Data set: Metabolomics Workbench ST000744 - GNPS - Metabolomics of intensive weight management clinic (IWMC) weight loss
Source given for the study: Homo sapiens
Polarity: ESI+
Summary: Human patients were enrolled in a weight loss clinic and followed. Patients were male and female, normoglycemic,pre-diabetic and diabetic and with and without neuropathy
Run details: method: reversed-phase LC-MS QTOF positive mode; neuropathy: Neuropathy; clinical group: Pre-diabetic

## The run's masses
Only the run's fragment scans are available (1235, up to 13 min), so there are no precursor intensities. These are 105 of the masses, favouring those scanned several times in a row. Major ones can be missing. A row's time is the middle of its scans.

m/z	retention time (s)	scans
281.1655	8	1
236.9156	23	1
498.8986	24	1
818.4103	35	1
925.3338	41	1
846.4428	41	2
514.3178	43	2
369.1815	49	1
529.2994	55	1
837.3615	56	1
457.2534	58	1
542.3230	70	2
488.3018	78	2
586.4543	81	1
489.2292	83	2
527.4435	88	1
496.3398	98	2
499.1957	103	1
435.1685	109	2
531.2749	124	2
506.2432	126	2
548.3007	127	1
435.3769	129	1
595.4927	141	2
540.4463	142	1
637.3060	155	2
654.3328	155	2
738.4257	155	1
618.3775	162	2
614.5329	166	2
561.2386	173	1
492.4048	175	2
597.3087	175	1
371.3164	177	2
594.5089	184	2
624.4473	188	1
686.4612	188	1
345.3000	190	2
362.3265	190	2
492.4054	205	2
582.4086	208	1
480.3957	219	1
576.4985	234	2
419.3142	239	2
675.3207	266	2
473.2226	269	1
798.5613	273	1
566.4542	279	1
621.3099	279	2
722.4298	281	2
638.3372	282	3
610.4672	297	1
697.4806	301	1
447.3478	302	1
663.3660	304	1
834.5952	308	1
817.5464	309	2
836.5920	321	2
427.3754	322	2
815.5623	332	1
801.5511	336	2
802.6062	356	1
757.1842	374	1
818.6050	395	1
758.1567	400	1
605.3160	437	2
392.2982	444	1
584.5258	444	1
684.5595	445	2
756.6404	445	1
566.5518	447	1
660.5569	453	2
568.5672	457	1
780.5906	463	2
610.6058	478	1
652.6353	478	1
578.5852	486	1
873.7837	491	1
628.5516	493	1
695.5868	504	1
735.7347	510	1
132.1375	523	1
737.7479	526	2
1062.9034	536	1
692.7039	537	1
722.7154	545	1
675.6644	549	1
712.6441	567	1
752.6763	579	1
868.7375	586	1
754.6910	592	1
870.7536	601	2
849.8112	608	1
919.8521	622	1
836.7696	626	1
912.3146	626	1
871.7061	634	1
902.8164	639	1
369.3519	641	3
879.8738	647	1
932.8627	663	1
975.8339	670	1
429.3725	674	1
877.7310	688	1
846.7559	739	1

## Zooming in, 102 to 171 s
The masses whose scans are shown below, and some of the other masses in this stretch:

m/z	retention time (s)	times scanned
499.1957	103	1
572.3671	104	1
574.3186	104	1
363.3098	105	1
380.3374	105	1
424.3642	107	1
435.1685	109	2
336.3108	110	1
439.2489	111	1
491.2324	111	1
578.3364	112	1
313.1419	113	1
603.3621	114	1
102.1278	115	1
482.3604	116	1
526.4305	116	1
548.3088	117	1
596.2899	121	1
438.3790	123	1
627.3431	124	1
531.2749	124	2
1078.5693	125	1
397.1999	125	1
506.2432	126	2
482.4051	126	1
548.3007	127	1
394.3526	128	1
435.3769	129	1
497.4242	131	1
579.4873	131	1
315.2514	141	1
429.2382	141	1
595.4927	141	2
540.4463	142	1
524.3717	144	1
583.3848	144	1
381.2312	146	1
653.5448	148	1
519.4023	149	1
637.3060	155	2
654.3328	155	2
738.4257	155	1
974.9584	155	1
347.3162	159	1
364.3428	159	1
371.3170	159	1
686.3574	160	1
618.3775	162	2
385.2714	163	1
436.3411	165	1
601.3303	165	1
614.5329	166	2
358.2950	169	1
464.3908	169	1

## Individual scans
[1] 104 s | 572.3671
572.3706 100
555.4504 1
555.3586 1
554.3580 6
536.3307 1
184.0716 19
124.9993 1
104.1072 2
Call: Best ion formula, uncertain: C28H56NNaO7P+. This scan alone may not settle the call.

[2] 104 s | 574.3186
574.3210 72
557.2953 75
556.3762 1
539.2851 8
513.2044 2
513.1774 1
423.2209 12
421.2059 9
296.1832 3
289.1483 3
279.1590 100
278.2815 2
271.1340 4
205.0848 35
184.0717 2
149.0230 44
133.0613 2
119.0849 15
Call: Small ions: 119.0849 C9H11+. No confident formula. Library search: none.

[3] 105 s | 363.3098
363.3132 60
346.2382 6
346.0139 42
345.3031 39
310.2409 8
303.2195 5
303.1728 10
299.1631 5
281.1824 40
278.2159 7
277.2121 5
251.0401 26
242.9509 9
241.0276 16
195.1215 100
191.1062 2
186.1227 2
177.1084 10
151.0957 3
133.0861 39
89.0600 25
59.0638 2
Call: Small ions: 133.0861 C6H13O3+, 89.0600 C4H9O2+. Commonly read as 133.0861 (polyethylene glycol unit), 89.0600 (polyethylene glycol unit), though other structures fit. No confident formula. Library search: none.

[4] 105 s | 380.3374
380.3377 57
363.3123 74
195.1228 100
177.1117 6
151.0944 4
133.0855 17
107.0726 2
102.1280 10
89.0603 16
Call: [M+NH4]+ of C20H42O5; probably 3,6,9,12-Tetraoxatetracosan-1-ol, CCCCCCCCCCCCOCCOCCOCCOCCO or a near isomer. Likely class: Organooxygen compounds.
Fragment ions: 195.1228: C8H19O5+ | 380.3377: precursor

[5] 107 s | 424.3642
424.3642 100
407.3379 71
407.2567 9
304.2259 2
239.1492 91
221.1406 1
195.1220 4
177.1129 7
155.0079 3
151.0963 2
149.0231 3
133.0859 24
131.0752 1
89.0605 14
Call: [M+NH4]+ of C22H46O6; probably Laureth-5, CCCCCCCCCCCCOCCOCCOCCOCCOCCO or a near isomer. Likely class: Organooxygen compounds.
Fragment ions: 239.1492: C10H23O6+ | 407.3379: C22H47O6+ | 424.3642: precursor

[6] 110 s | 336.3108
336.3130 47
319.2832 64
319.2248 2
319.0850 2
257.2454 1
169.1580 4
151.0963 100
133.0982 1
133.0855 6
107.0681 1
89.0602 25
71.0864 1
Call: [M+NH4]+ of C18H38O4; probably Triethylene Glycol Monododecyl Ether, CCCCCCCCCCCCOCCOCCOCCO or a near isomer. Likely class: Organooxygen compounds.
Fragment ions: 151.0963: C6H15O4+ | 169.1580: C11H21O+ | 319.2832: C18H39O4+ | 336.3130: precursor

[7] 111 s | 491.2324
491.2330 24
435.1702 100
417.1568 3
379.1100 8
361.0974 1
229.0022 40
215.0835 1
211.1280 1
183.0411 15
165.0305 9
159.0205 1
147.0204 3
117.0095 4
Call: Best ion formula, uncertain: C23H41O7P2+.
Fragment ions: 165.0305: C5H10O4P+ | 229.0022: C5H11O6P2+ | 435.1702: C19H33O7P2+ | 491.2330: precursor

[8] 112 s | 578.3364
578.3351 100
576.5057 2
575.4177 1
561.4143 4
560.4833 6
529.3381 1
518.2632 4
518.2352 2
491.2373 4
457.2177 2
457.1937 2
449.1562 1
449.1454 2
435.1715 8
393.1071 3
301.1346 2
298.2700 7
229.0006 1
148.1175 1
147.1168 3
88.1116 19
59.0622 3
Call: Small ions: 147.1168 C11H15+, 88.1116 C5H14N+. No confident formula. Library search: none.

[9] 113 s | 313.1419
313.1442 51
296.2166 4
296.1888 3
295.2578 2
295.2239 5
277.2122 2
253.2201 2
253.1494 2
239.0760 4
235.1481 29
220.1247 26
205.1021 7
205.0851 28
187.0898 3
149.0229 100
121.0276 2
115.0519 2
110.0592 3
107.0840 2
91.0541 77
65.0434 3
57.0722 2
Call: [M+H]+ of C19H20O4; probably Benzyl butyl phthalate, CCCCOC(=O)c1ccccc1C(=O)OCc1ccccc1 or a near isomer. Likely class: Benzene and substituted derivatives.
Fragment ions: 91.0541: C7H7+ | 149.0229: C8H5O3+ | 205.0851: C12H13O3+ | 220.1247: C17H16+• | 235.1481: C18H19+ | 313.1442: precursor
Chance of each structure for C19H20O4 [M+H]+: Benzyl butyl phthalate, CCCCOC(=O)c1ccccc1C(=O)OCc1ccccc1, p=43% | something else, p=57%

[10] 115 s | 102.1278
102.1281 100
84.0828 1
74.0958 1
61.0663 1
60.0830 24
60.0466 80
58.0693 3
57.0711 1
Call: Best ion formula, uncertain: C6H16N+.

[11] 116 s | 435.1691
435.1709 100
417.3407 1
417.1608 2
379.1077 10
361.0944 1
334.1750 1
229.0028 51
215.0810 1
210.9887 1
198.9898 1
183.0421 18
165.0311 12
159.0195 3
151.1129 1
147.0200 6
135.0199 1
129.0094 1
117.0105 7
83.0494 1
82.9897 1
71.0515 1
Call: Ion C19H33O7P2+, likely [M+H]+ of C19H32O7P2; structure open.
Fragment ions: 147.0200: C5H8O3P+ | 159.0195: C6H8O3P+ | 165.0311: C5H10O4P+ | 229.0028: C5H11O6P2+ | 379.1077: C15H25O7P2+ | 435.1709: precursor
Chance of each structure for C19H32O7P2 [M+H]+: CC(C)(C)c1ccc(OP2OCC(CO)(COP(O)O)CO2)c(C(C)(C)C)c1 (in silico), p=18% | something else, p=82%

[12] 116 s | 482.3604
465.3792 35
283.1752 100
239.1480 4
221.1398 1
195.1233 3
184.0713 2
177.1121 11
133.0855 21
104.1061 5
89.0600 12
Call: Best ion formula, uncertain: C24H53NO6P+.

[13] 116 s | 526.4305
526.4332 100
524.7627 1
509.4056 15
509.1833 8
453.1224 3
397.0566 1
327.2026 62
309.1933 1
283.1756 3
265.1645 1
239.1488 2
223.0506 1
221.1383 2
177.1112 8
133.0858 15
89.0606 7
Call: Best ion formula, uncertain: C27H60NO8+. This scan alone may not settle the call.

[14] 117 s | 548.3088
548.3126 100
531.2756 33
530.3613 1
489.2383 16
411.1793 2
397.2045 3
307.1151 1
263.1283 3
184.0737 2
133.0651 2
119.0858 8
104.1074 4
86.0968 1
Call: Small ions: 119.0858 C9H11+, 104.1074 C5H14NO+. No confident formula. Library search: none.

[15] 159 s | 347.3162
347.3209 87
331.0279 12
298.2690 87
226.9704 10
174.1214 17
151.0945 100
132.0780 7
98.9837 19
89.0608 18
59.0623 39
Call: Best ion formula, uncertain: C20H43O4+. This scan alone may not settle the call.

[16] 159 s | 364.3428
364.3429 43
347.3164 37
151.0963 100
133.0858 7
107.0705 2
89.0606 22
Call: [M+NH4]+ of C20H42O4; probably 2-[2-(2-tetradecoxyethoxy)ethoxy]ethanol, CCCCCCCCCCCCCCOCCOCCOCCO or a near isomer. Likely class: Organooxygen compounds.
Fragment ions: 151.0963: C6H15O4+ | 347.3164: C20H43O4+ | 364.3429: precursor

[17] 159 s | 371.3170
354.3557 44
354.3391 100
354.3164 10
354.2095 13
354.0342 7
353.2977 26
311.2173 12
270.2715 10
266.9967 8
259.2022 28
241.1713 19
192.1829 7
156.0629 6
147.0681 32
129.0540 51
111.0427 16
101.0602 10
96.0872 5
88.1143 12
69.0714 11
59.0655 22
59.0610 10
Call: Small ions: 101.0602 C5H9O2+, 59.0610 C2H7N2+. No confident formula. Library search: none.

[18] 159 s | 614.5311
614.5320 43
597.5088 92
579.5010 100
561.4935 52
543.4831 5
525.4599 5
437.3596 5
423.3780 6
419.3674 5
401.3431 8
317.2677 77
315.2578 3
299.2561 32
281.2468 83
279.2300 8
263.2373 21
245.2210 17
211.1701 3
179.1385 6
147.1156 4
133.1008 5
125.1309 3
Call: Composition C36H72NO6+; not identified further.
Fragment ions: 133.1008: C10H13+ | 147.1156: C11H15+ | 263.2373: C18H31O+ | 279.2300: C18H31O2+ | 281.2468: C18H33O2+ | 299.2561: C18H35O3+ | 317.2677: C18H37O4+ | 597.5088: C36H69O6+ | 614.5320: precursor

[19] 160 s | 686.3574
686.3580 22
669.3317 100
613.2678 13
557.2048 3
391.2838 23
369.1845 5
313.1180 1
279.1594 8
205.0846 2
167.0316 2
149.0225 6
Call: Losses from the precursor: NH3 to 669.3317. Formula candidates: C43H48N3O5+ 0.49; C39H52F3NO4P+ 0.09. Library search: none.

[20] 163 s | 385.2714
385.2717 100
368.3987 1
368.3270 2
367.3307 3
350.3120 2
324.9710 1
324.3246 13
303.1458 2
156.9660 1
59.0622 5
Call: Comes out with scan 16, and the two masses fit one molecule, C20H42O4, as [M+NH4]+ there and [M+K]+ here. That would make the ion C20H42KO4+.

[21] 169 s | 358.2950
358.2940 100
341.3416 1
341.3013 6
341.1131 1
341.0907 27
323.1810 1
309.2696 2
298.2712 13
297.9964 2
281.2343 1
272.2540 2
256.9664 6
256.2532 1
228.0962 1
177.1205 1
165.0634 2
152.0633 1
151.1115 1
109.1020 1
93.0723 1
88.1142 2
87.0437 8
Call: Best ion formula, uncertain: C20H40NO4+. The call may need more than this one scan.

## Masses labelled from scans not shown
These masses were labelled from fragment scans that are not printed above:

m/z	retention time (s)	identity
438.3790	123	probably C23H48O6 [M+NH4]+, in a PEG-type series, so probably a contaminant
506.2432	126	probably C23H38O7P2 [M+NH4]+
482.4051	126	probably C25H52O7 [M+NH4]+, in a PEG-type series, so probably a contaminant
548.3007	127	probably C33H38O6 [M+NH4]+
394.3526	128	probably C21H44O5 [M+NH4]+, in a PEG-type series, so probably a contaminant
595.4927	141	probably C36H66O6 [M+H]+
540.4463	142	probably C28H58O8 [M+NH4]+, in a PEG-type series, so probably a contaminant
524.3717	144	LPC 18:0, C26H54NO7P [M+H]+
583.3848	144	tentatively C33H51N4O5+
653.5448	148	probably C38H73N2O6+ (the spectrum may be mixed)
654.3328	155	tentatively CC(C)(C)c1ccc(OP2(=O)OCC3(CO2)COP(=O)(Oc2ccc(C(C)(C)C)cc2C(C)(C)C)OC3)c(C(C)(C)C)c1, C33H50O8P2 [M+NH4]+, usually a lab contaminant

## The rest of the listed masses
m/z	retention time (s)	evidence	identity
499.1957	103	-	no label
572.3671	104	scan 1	tentatively C28H56NNaO7P+
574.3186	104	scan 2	no label
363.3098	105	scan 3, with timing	probably [M+H]+ of the molecule that gives 380.3374 (likely 3,6,9,12-Tetraoxatetracosan-1-ol or an isomer), usually a lab contaminant
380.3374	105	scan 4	likely 3,6,9,12-Tetraoxatetracosan-1-ol or an isomer, C20H42O5 [M+NH4]+, usually a lab contaminant
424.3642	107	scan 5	likely Laureth-5 or an isomer, C22H46O6 [M+NH4]+, usually a lab contaminant
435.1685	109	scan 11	probably C19H32O7P2 [M+H]+
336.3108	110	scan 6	likely Triethylene Glycol Monododecyl Ether or an isomer, C18H38O4 [M+NH4]+, usually a lab contaminant
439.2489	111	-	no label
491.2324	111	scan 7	tentatively C23H41O7P2+
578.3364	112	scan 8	no label
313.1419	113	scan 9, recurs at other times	likely Benzyl butyl phthalate or an isomer, C19H20O4 [M+H]+, usually a lab contaminant (perhaps background, or a peak's tail)
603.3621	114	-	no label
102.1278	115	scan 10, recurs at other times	tentatively C6H16N+ (perhaps background, or a peak's tail)
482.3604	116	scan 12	tentatively C24H53NO6P+
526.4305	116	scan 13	tentatively C27H60NO8+, in a PEG-type series, so probably a contaminant
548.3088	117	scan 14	no label
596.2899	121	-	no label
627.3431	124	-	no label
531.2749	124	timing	probably [M+H]+ of the molecule that gives 548.3007 (C33H38O6)
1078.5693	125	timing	probably [2M+NH4]+ of the molecule that gives 548.3007 (C33H38O6)
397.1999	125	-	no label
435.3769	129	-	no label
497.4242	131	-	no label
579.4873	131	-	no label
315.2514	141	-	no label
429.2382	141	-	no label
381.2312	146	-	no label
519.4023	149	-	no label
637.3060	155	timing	probably [M+H]+ of the molecule that gives 654.3328 (C33H50O8P2), usually a lab contaminant
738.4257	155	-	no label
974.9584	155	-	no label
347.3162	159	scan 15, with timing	probably [M+H]+ of the molecule that gives 364.3428 (likely 2-[2-(2-tetradecoxyethoxy)ethoxy]ethanol or an isomer), usually a lab contaminant
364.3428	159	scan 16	likely 2-[2-(2-tetradecoxyethoxy)ethoxy]ethanol or an isomer, C20H42O4 [M+NH4]+, usually a lab contaminant
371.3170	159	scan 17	no label
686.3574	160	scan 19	no label
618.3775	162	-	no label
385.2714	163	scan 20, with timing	probably [M+K]+ of the molecule that gives 364.3428 (likely 2-[2-(2-tetradecoxyethoxy)ethoxy]ethanol or an isomer), usually a lab contaminant
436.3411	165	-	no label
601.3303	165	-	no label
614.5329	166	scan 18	C36H72NO6+
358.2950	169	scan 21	tentatively C20H40NO4+
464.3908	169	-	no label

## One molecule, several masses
- At 105 s, 2 masses probably come from one molecule, likely 3,6,9,12-Tetraoxatetracosan-1-ol or an isomer (C20H42O5), usually a lab contaminant: 380.3374 [M+NH4]+ and 363.3098 [M+H]+.
- At 127 s, 3 masses probably come from one molecule, C33H38O6: 548.3007 [M+NH4]+, 531.2749 [M+H]+ and 1078.5693 [2M+NH4]+.
- At 155 s, 2 masses probably come from one molecule, tentatively CC(C)(C)c1ccc(OP2(=O)OCC3(CO2)COP(=O)(Oc2ccc(C(C)(C)C)cc2C(C)(C)C)OC3)c(C(C)(C)C)c1 (C33H50O8P2), usually a lab contaminant: 654.3328 [M+NH4]+ and 637.3060 [M+H]+.
- At 159 s, 3 masses probably come from one molecule, likely 2-[2-(2-tetradecoxyethoxy)ethoxy]ethanol or an isomer (C20H42O4), usually a lab contaminant: 364.3428 [M+NH4]+, 347.3162 [M+H]+ and 385.2714 [M+K]+.